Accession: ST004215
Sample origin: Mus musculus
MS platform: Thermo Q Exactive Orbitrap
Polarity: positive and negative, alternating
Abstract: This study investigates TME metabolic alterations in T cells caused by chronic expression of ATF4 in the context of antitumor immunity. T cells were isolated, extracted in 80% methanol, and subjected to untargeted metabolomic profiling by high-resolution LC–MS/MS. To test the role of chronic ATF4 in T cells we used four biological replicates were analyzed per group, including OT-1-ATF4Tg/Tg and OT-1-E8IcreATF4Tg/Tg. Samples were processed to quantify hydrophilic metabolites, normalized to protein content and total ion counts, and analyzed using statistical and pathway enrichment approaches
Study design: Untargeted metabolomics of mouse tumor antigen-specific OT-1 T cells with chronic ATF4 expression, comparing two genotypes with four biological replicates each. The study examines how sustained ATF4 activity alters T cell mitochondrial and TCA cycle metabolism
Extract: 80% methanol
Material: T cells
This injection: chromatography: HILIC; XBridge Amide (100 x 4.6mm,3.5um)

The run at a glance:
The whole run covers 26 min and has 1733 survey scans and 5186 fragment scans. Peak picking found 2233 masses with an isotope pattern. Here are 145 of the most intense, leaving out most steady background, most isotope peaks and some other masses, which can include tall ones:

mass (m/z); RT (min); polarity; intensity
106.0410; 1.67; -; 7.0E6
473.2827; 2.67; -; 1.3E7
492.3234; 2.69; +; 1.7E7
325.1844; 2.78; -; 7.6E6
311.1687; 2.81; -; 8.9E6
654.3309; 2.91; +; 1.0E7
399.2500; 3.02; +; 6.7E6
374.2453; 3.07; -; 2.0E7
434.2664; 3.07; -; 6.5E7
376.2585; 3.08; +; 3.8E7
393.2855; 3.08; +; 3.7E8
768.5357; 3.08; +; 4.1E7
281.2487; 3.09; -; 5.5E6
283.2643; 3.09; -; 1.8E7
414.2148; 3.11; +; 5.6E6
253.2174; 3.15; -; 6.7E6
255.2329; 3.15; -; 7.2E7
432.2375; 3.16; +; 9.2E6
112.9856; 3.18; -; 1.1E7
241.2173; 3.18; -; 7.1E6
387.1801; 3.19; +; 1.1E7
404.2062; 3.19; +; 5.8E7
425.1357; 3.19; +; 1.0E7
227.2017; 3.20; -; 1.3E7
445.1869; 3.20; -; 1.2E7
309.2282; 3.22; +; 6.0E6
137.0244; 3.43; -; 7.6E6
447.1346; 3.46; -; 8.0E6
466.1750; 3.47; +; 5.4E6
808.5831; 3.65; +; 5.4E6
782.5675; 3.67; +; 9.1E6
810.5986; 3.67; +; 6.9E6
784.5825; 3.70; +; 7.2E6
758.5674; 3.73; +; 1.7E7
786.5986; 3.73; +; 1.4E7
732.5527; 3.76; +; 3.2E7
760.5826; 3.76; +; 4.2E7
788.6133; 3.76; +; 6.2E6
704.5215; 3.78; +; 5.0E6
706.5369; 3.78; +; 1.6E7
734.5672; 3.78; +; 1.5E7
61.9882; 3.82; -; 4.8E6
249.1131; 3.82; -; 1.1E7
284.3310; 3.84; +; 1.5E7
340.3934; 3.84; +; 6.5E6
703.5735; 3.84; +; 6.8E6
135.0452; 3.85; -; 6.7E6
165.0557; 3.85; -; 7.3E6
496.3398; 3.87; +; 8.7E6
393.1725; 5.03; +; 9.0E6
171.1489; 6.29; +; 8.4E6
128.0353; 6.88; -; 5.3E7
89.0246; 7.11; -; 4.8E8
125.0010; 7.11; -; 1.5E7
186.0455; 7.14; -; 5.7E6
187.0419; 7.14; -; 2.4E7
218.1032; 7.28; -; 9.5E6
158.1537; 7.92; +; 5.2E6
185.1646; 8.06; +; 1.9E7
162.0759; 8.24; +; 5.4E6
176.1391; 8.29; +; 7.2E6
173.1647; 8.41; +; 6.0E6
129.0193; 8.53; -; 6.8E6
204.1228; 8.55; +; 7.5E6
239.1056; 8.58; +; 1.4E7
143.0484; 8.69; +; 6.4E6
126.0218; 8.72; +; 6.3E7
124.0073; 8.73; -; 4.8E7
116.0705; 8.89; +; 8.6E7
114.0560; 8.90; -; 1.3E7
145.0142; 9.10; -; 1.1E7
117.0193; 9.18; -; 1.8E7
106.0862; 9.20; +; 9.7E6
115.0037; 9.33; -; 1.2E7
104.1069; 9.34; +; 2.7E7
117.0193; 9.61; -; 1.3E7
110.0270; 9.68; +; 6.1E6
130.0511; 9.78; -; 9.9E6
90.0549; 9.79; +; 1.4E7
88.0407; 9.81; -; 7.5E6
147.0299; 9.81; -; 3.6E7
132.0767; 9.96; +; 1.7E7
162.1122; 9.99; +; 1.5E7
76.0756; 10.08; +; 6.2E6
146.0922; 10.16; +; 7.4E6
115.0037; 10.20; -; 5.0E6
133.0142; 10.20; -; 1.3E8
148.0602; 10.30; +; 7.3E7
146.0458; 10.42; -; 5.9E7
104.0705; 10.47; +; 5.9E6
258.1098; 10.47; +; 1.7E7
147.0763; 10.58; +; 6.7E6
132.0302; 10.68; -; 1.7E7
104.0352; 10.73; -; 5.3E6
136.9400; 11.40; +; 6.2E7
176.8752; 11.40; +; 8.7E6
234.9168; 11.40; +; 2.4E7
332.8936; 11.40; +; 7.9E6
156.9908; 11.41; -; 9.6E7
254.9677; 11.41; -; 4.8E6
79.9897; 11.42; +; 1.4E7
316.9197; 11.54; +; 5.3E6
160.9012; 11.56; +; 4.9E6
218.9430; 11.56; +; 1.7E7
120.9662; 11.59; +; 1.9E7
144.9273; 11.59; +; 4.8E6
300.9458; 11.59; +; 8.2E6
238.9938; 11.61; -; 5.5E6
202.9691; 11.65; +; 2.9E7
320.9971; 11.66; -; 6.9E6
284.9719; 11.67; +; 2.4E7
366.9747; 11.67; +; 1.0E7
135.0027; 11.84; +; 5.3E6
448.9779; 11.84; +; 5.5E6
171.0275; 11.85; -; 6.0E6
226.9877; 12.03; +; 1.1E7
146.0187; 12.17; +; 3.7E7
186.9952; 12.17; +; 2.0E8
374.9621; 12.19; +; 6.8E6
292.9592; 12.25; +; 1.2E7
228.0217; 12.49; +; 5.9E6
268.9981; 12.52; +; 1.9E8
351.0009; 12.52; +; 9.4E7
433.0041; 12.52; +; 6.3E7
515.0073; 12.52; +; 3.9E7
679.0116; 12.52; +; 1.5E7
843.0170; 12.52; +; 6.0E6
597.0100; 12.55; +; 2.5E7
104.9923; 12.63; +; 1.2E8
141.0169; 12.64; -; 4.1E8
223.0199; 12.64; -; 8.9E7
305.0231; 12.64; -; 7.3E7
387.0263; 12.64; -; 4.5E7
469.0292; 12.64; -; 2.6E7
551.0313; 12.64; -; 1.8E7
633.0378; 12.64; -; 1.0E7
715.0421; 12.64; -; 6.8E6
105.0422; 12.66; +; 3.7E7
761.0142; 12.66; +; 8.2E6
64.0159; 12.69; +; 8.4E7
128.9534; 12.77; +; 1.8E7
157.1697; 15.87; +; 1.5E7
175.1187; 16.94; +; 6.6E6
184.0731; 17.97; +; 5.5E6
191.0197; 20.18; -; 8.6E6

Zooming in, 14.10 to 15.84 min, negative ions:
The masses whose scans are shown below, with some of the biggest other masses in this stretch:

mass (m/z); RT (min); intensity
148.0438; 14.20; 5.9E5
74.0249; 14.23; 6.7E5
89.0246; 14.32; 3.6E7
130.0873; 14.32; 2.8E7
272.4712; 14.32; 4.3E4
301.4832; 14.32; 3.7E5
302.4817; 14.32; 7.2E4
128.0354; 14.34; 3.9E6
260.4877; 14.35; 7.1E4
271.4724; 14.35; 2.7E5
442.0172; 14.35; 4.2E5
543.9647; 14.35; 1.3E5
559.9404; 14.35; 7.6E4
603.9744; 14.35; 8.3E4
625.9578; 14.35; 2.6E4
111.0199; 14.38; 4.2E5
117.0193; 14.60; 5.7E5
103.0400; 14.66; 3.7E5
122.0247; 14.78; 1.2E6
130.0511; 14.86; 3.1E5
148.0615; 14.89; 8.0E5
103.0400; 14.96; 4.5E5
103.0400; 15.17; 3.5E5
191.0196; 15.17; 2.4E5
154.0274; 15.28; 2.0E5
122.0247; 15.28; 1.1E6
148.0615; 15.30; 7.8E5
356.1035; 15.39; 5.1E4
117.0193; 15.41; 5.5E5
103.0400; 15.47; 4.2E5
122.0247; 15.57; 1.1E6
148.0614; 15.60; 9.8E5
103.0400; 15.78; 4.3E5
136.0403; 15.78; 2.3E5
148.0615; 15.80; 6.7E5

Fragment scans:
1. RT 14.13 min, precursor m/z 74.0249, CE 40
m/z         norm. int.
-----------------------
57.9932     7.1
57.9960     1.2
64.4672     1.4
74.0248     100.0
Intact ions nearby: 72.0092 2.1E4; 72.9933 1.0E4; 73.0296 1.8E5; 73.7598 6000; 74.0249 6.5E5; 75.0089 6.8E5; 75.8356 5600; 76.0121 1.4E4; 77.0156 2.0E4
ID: The ion is C2H4NO2-. Estimated probability 0.95.
Peak formulas, by exact mass: 74.0248: C2H4NO2- (precursor); 57.9932: CNO2- (loss of CH4)

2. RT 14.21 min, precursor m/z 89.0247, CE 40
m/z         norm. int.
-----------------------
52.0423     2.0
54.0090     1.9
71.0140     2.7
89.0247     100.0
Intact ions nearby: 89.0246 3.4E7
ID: The ion is C3H5O3-. May be an in-source fragment.

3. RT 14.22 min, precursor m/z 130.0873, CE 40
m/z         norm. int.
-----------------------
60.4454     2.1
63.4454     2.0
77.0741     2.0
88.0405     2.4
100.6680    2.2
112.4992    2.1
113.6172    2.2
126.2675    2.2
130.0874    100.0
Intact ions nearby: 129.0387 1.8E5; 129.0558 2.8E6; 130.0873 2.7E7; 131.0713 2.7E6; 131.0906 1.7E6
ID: The ion is C6H12NO2-. This scan alone may not settle the call.

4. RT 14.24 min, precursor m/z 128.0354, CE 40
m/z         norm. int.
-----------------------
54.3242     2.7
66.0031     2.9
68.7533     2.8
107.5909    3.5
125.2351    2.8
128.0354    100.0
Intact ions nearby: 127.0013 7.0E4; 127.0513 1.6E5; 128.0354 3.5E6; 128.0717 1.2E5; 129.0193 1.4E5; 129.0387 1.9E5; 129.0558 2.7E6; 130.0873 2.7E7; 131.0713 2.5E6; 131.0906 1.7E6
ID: The ion is C5H6NO3-. This scan alone may not settle the call.

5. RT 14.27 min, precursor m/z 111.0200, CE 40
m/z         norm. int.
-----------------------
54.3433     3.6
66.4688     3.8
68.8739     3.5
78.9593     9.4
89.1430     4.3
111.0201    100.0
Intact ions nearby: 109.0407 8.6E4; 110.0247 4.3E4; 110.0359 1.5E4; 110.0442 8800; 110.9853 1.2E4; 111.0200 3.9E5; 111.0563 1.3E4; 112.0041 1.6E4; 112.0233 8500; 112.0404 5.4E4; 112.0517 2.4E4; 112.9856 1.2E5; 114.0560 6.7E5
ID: The ion is C4H3N2O2-. This scan alone may not settle the call.

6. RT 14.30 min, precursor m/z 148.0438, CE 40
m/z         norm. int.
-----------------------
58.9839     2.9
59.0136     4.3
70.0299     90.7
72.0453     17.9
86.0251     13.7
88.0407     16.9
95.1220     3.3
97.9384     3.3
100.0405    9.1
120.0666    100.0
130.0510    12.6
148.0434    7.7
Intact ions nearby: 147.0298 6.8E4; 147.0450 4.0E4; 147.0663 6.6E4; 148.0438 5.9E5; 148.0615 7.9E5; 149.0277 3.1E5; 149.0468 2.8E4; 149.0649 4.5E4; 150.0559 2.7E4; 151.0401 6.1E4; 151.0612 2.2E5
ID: The ion is C5H10NO2S-. Estimated probability 0.94. Class: Carboxylic acids and derivatives. The spectrum may be mixed.
Peak formulas, by exact mass: 148.0434: C5H10NO2S- (precursor); 100.0405: C4H6NO2- (loss of CH4S); 88.0407: C3H6NO2- (loss of C2H4S); 86.0251: C3H4NO2- (loss of C2H6S); 72.0453: C3H6NO- (loss of C2H4OS); 70.0299: C3H4NO- (loss of C2H6OS); 59.0136: C2H3O2- (loss of C3H7NS)

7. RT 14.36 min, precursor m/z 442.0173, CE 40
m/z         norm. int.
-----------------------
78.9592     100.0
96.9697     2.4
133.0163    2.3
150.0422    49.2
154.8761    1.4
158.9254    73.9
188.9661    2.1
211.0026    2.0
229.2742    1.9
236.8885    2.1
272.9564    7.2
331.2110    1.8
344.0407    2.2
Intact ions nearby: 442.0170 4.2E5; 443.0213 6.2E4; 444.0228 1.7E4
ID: [M-H]- of C10H15N5O11P2, probably Guanosine diphosphate, Nc1nc(=O)c2ncn(C3OC(COP(=O)(O)OP(=O)(O)O)C(O)C3O)c2[nH]1. Estimated probability 0.83. Class: Purine nucleotides.
Chance of each structure for C10H15N5O11P2 [M-H]-: 0.83 Guanosine diphosphate, Nc1nc(=O)c2ncn(C3OC(COP(=O)(O)OP(=O)(O)O)C(O)C3O)c2[nH]1; 0.17 something else
Peak formulas, by exact mass: 150.0422: C5H4N5O- (*n1cnc2c(=O)nc(N)[nH]c21); 78.9592: O3P- metaphosphate

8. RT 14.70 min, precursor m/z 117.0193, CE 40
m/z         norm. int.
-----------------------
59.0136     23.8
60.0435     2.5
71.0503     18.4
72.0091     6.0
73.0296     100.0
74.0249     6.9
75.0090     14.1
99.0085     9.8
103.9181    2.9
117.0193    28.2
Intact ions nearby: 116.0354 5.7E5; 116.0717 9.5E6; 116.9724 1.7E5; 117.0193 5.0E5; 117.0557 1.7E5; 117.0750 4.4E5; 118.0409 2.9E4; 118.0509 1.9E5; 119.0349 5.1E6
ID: The ion is C4H5O4-. Estimated probability 1.00.
Peak formulas, by exact mass: 117.0193: C4H5O4- (precursor); 99.0085: C4H3O3- (loss of H2O); 75.0090: C2H3O3- (loss of C2H2O); 73.0296: C3H5O2- (loss of CO2); 59.0136: C2H3O2- (loss of C2H2O2)

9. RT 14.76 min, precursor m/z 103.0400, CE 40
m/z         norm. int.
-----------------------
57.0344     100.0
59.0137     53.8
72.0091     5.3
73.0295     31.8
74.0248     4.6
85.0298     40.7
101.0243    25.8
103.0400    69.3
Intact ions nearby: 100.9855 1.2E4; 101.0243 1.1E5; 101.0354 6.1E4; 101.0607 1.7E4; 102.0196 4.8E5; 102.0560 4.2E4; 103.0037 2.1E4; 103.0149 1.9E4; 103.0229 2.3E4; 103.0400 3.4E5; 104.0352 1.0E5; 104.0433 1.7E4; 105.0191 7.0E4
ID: The ion is C4H7O3-. Estimated probability 1.00.
Peak formulas, by exact mass: 103.0400: C4H7O3- (precursor); 85.0298: C4H5O2- (loss of H2O); 73.0295: C3H5O2- (loss of CH2O); 59.0137: C2H3O2- (loss of C2H4O); 57.0344: C3H5O- (loss of CH2O2)

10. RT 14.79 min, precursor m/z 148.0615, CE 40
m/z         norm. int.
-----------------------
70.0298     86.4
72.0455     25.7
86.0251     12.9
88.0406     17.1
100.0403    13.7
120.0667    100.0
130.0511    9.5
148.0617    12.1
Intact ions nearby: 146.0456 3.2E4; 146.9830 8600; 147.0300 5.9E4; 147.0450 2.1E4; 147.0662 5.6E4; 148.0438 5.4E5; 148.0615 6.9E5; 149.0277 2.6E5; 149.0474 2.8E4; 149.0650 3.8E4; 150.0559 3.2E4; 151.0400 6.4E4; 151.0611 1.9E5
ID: The ion is C5H10NO4-. Estimated probability 1.00.
Peak formulas, by exact mass: 148.0617: C5H10NO4- (precursor); 130.0511: C5H8NO3- (loss of H2O); 120.0667: C4H10NO3- (loss of CO); 100.0403: C4H6NO2- (loss of CH4O2); 88.0406: C3H6NO2- (loss of C2H4O2); 86.0251: C3H4NO2- (loss of C2H6O2); 72.0455: C3H6NO- (loss of C2H4O3); 70.0298: C3H4NO- (loss of C2H6O3)

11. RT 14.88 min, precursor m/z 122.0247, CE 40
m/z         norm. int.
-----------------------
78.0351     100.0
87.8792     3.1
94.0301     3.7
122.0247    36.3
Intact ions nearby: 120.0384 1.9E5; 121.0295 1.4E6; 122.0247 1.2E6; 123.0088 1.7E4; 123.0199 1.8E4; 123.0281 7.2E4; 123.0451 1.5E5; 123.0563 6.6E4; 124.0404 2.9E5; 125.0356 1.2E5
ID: Ion C6H4NO2-, likely [M-H]- of C6H5NO2; structure open. Estimated probability 0.98.
Chance of each structure for C6H5NO2 [M-H]-: 0.36 nicotinic acid, O=C(O)c1cccnc1; 0.06 Isonicotinic acid, O=C(O)c1ccncc1; 0.58 something else
Peak formulas, by exact mass: 122.0247: C6H4NO2- (precursor); 78.0351: C5H4N- (loss of CO2)

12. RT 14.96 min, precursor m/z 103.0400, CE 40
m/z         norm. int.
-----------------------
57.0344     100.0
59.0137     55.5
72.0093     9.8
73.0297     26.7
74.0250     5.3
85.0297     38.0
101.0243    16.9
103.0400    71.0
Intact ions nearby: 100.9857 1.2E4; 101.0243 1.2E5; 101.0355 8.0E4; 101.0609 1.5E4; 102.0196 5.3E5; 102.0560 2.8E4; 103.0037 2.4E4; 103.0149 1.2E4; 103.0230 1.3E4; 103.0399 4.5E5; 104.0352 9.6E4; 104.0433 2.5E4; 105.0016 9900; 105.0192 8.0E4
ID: The ion is C4H7O3-. Estimated probability 1.00.
Peak formulas, by exact mass: 103.0400: C4H7O3- (precursor); 85.0297: C4H5O2- (loss of H2O); 73.0297: C3H5O2- (loss of CH2O); 59.0137: C2H3O2- (loss of C2H4O); 57.0344: C3H5O- (loss of CH2O2)

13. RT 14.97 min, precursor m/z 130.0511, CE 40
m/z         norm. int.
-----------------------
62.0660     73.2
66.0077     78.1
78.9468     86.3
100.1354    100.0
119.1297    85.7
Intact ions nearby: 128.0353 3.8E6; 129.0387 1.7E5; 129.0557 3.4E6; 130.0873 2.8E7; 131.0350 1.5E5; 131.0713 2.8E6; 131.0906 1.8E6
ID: Ion formula probably C5H8NO3-. The spectrum may be mixed.

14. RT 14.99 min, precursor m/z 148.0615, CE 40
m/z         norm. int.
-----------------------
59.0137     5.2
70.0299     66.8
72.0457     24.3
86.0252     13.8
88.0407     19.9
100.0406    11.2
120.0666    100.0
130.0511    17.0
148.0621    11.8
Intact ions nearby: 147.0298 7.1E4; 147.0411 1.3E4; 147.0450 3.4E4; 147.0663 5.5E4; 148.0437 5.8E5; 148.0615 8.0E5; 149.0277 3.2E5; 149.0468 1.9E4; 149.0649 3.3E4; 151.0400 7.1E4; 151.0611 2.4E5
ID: The ion is C5H10NO4-. Estimated probability 1.00.
Peak formulas, by exact mass: 148.0621: C5H10NO4- (precursor); 130.0511: C5H8NO3- (loss of H2O); 120.0666: C4H10NO3- (loss of CO); 100.0406: C4H6NO2- (loss of CH4O2); 88.0407: C3H6NO2- (loss of C2H4O2); 86.0252: C3H4NO2- (loss of C2H6O2); 72.0457: C3H6NO- (loss of C2H4O3); 70.0299: C3H4NO- (loss of C2H6O3); 59.0137: C2H3O2- (loss of C3H7NO2)

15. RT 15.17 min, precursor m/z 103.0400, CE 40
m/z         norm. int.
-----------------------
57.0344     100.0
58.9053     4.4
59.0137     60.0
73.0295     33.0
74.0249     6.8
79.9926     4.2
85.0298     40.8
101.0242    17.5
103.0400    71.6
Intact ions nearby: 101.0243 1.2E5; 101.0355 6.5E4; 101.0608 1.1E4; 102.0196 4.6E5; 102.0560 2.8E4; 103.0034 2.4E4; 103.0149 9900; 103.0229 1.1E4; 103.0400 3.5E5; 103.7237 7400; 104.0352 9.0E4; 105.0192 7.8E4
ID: The ion is C4H7O3-. Estimated probability 1.00.
Peak formulas, by exact mass: 103.0400: C4H7O3- (precursor); 85.0298: C4H5O2- (loss of H2O); 73.0295: C3H5O2- (loss of CH2O); 59.0137: C2H3O2- (loss of C2H4O); 57.0344: C3H5O- (loss of CH2O2)

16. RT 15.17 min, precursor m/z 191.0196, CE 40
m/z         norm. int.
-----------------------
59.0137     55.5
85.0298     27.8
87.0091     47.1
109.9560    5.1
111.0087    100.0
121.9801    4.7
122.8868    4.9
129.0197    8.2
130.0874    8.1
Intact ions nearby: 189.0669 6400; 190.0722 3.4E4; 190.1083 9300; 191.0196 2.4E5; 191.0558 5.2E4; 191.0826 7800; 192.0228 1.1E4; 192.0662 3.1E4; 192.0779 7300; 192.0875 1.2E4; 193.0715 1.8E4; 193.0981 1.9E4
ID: C6H8O7, [M-H]-: Citric acid or an isomer (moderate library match). O=C(O)CC(O)(CC(=O)O)C(=O)O.
Peak formulas, by exact mass: 129.0197: C5H5O4- (loss of CH2O3); 111.0087: C5H3O3- (loss of CH4O4); 87.0091: C3H3O3-; 85.0298: C4H5O2-; 59.0137: C2H3O2-

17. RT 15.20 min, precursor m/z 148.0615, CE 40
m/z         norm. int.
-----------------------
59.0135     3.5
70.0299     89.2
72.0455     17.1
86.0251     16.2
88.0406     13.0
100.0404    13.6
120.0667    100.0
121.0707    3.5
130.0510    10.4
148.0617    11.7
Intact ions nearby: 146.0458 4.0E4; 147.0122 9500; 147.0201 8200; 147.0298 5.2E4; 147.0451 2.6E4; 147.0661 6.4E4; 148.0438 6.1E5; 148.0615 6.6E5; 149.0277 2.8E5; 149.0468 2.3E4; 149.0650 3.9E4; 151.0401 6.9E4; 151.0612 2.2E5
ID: The ion is C5H10NO4-. Estimated probability 1.00.
Peak formulas, by exact mass: 148.0617: C5H10NO4- (precursor); 130.0510: C5H8NO3- (loss of H2O); 120.0667: C4H10NO3- (loss of CO); 100.0404: C4H6NO2- (loss of CH4O2); 88.0406: C3H6NO2- (loss of C2H4O2); 86.0251: C3H4NO2- (loss of C2H6O2); 72.0455: C3H6NO- (loss of C2H4O3); 70.0299: C3H4NO- (loss of C2H6O3)

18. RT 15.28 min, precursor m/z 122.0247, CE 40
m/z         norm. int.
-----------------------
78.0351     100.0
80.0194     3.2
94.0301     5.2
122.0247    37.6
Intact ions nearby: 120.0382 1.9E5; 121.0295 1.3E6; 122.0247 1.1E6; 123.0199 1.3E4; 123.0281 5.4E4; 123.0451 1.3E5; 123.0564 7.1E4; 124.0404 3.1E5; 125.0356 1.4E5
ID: Ion C6H4NO2-, likely [M-H]- of C6H5NO2; structure open. Estimated probability 0.98.
Chance of each structure for C6H5NO2 [M-H]-: 0.36 nicotinic acid, O=C(O)c1cccnc1; 0.04 Isonicotinic acid, O=C(O)c1ccncc1; 0.60 something else
Peak formulas, by exact mass: 122.0247: C6H4NO2- (precursor); 94.0301: C5H4NO- (loss of CO); 78.0351: C5H4N- (loss of CO2)

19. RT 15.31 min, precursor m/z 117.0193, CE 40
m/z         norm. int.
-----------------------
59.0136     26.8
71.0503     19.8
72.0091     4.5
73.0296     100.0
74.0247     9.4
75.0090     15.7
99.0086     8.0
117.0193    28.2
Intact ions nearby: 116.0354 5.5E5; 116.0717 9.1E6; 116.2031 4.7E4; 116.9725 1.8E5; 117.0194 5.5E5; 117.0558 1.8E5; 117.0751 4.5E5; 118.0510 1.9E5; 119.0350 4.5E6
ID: The ion is C4H5O4-. Estimated probability 1.00.
Peak formulas, by exact mass: 117.0193: C4H5O4- (precursor); 99.0086: C4H3O3- (loss of H2O); 75.0090: C2H3O3- (loss of C2H2O); 73.0296: C3H5O2- (loss of CO2); 59.0136: C2H3O2- (loss of C2H2O2)

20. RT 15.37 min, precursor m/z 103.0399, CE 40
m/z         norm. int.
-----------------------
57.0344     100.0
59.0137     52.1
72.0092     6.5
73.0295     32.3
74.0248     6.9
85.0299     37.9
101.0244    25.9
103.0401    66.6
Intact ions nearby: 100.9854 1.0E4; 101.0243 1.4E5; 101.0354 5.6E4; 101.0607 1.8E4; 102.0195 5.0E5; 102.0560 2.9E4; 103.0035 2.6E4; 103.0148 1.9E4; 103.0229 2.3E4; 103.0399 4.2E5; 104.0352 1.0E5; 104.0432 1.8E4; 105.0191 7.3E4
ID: The ion is C4H7O3-. Estimated probability 1.00.
Peak formulas, by exact mass: 103.0401: C4H7O3- (precursor); 85.0299: C4H5O2- (loss of H2O); 73.0295: C3H5O2- (loss of CH2O); 59.0137: C2H3O2- (loss of C2H4O); 57.0344: C3H5O- (loss of CH2O2)

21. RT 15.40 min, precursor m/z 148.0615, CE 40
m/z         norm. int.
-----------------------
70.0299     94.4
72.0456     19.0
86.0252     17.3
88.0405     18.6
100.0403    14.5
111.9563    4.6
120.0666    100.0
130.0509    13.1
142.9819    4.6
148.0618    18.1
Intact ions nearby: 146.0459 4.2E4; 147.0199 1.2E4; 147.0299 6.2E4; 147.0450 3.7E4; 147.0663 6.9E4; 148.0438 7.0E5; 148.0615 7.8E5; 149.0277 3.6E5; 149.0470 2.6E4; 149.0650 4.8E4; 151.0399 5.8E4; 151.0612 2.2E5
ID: The ion is C5H10NO4-. Estimated probability 1.00.
Peak formulas, by exact mass: 148.0618: C5H10NO4- (precursor); 130.0509: C5H8NO3- (loss of H2O); 120.0666: C4H10NO3- (loss of CO); 100.0403: C4H6NO2- (loss of CH4O2); 88.0405: C3H6NO2- (loss of C2H4O2); 86.0252: C3H4NO2- (loss of C2H6O2); 72.0456: C3H6NO- (loss of C2H4O3); 70.0299: C3H4NO- (loss of C2H6O3)

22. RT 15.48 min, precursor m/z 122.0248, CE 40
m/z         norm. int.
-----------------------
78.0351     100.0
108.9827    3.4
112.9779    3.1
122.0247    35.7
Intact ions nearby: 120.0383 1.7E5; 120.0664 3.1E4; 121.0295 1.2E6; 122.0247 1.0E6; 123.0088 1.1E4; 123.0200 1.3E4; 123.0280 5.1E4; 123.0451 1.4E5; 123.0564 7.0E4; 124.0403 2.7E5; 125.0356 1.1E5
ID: Ion C6H4NO2-, likely [M-H]- of C6H5NO2; structure open. Estimated probability 0.98.
Chance of each structure for C6H5NO2 [M-H]-: 0.41 nicotinic acid, O=C(O)c1cccnc1; 0.10 Isonicotinic acid, O=C(O)c1ccncc1; 0.49 something else
Peak formulas, by exact mass: 122.0247: C6H4NO2- (precursor); 78.0351: C5H4N- (loss of CO2)

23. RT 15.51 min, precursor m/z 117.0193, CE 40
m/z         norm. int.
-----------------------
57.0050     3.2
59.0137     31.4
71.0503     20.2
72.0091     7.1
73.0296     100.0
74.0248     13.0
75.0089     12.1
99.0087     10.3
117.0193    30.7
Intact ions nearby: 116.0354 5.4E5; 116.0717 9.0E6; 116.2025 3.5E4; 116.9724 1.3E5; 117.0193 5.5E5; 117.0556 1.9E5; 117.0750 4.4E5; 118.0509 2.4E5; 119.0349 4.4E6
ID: The ion is C4H5O4-. Estimated probability 1.00.
Peak formulas, by exact mass: 117.0193: C4H5O4- (precursor); 99.0087: C4H3O3- (loss of H2O); 75.0089: C2H3O3- (loss of C2H2O); 73.0296: C3H5O2- (loss of CO2); 59.0137: C2H3O2- (loss of C2H2O2)

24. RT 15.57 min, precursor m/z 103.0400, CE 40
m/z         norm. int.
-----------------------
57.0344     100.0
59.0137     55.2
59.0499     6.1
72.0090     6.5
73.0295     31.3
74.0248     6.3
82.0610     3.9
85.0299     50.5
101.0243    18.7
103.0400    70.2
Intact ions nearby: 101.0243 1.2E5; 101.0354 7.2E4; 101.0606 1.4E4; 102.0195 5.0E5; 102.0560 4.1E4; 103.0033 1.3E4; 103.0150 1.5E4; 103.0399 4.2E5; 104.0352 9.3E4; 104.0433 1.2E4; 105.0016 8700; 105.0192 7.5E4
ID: The ion is C4H7O3-. Estimated probability 1.00.
Peak formulas, by exact mass: 103.0400: C4H7O3- (precursor); 85.0299: C4H5O2- (loss of H2O); 73.0295: C3H5O2- (loss of CH2O); 59.0499: C3H7O- (loss of CO2); 59.0137: C2H3O2- (loss of C2H4O); 57.0344: C3H5O- (loss of CH2O2)

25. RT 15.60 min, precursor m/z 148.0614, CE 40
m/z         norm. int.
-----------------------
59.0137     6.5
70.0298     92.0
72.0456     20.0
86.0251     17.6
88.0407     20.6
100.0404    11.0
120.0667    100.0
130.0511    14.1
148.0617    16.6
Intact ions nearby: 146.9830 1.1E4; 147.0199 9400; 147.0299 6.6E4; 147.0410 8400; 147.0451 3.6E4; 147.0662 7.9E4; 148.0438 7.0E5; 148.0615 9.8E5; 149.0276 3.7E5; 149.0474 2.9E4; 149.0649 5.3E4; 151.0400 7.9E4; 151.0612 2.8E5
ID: The ion is C5H10NO4-. Estimated probability 1.00.
Peak formulas, by exact mass: 148.0617: C5H10NO4- (precursor); 130.0511: C5H8NO3- (loss of H2O); 120.0667: C4H10NO3- (loss of CO); 100.0404: C4H6NO2- (loss of CH4O2); 88.0407: C3H6NO2- (loss of C2H4O2); 86.0251: C3H4NO2- (loss of C2H6O2); 72.0456: C3H6NO- (loss of C2H4O3); 70.0298: C3H4NO- (loss of C2H6O3); 59.0137: C2H3O2- (loss of C3H7NO2)

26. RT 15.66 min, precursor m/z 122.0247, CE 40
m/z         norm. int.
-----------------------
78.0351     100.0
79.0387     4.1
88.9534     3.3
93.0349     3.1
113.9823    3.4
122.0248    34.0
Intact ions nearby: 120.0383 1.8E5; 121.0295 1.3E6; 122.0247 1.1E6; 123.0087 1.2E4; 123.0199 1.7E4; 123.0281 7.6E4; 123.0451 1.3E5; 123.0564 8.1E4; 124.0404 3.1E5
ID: Ion C6H4NO2-, likely [M-H]- of C6H5NO2; structure open. Estimated probability 0.97.
Chance of each structure for C6H5NO2 [M-H]-: 0.08 nicotinic acid, O=C(O)c1cccnc1; 0.03 Isonicotinic acid, O=C(O)c1ccncc1; 0.89 something else
Peak formulas, by exact mass: 122.0248: C6H4NO2- (precursor); 78.0351: C5H4N- (loss of CO2)

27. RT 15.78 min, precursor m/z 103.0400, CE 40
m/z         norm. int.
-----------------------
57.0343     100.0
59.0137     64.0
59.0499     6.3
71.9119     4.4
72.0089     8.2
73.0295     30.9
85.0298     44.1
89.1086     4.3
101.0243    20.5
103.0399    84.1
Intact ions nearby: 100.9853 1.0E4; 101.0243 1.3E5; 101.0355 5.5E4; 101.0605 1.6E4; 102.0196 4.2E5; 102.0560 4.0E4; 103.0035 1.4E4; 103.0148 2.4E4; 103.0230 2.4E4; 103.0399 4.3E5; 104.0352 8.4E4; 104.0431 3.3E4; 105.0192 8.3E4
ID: The ion is C4H7O3-. Estimated probability 1.00.
Peak formulas, by exact mass: 103.0399: C4H7O3- (precursor); 85.0298: C4H5O2- (loss of H2O); 73.0295: C3H5O2- (loss of CH2O); 59.0499: C3H7O- (loss of CO2); 59.0137: C2H3O2- (loss of C2H4O); 57.0343: C3H5O- (loss of CH2O2)

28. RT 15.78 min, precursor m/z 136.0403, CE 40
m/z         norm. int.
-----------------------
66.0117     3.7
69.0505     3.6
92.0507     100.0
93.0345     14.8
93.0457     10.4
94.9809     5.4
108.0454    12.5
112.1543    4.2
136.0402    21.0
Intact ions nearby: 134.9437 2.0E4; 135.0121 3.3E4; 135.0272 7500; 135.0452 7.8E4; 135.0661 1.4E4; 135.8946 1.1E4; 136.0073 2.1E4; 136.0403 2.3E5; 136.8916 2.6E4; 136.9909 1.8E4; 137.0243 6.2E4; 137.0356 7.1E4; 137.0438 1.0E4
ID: Ion C7H6NO2-, likely [M-H]- of C7H7NO2; structure open. Estimated probability 0.97.
Chance of each structure for C7H7NO2 [M-H]-: 0.05 2-Aminobenzoic acid, Nc1ccccc1C(=O)O; 0.03 N-hydroxy-N-phenylformamide, O=CN(O)c1ccccc1; 0.03 4-aminobenzoic acid, Nc1ccc(C(=O)O)cc1; 0.89 something else
Peak formulas, by exact mass: 136.0402: C7H6NO2- (precursor); 108.0454: C6H6NO- (loss of CO); 93.0345: C6H5O- (loss of HNCO); 92.0507: C6H6N- (loss of CO2)

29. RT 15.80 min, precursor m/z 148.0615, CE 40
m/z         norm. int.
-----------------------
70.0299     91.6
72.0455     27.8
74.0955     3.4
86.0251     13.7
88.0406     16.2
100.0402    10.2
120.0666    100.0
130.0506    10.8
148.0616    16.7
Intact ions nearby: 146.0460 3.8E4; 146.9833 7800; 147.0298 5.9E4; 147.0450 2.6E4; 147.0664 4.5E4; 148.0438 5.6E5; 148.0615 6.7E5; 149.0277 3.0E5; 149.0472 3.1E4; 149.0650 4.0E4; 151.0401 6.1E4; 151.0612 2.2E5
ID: The ion is C5H10NO4-. Estimated probability 1.00.
Peak formulas, by exact mass: 148.0616: C5H10NO4- (precursor); 130.0506: C5H8NO3- (loss of H2O); 120.0666: C4H10NO3- (loss of CO); 100.0402: C4H6NO2- (loss of CH4O2); 88.0406: C3H6NO2- (loss of C2H4O2); 86.0251: C3H4NO2- (loss of C2H6O2); 72.0455: C3H6NO- (loss of C2H4O3); 70.0299: C3H4NO- (loss of C2H6O3)

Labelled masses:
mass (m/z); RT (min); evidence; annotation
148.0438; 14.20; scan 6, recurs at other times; C5H10NO2S- (the spectrum may be mixed) (perhaps background, or a peak's tail)
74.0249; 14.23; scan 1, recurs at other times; C2H4NO2- (perhaps background, or a peak's tail)
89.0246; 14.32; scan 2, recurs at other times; probably C3H5O3- (perhaps background, or a peak's tail)
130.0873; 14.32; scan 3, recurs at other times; probably C6H12NO2- (perhaps background, or a peak's tail)
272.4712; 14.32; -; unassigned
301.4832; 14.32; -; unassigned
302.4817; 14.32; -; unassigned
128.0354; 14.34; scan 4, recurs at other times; probably C5H6NO3- (perhaps background, or a peak's tail)
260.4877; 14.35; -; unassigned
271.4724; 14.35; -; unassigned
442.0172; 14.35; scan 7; likely Guanosine diphosphate, C10H15N5O11P2 [M-H]-
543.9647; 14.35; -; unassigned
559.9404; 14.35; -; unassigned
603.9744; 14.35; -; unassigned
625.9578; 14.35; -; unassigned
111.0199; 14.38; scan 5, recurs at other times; probably C4H3N2O2- (perhaps background, or a peak's tail)
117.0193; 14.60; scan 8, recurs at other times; C4H5O4- (perhaps background, or a peak's tail)
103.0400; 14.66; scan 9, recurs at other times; C4H7O3- (perhaps background, or a peak's tail)
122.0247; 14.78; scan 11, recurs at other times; probably C6H5NO2 [M-H]- (perhaps background, or a peak's tail)
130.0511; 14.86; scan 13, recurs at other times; tentatively C5H8NO3- (the spectrum may be mixed) (perhaps background, or a peak's tail)
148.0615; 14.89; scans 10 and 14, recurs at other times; C5H10NO4- (perhaps background, or a peak's tail)
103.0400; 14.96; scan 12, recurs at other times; C4H7O3- (perhaps background, or a peak's tail)
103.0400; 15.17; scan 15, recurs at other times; C4H7O3- (perhaps background, or a peak's tail)
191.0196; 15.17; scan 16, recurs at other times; tentatively Citric acid or an isomer, C6H8O7 [M-H]- (perhaps background, or a peak's tail)
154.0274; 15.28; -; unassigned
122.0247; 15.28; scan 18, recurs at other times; probably C6H5NO2 [M-H]- (perhaps background, or a peak's tail)
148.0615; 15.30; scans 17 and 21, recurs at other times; C5H10NO4- (perhaps background, or a peak's tail)
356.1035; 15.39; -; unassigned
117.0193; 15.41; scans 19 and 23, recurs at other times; C4H5O4- (perhaps background, or a peak's tail)
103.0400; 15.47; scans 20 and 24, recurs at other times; C4H7O3- (perhaps background, or a peak's tail)
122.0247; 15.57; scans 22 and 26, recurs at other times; probably C6H5NO2 [M-H]- (perhaps background, or a peak's tail)
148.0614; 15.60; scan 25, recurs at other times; C5H10NO4- (perhaps background, or a peak's tail)
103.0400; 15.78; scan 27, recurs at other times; C4H7O3- (perhaps background, or a peak's tail)
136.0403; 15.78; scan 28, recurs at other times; probably C7H7NO2 [M-H]- (perhaps background, or a peak's tail)
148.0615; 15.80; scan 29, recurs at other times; C5H10NO4- (perhaps background, or a peak's tail)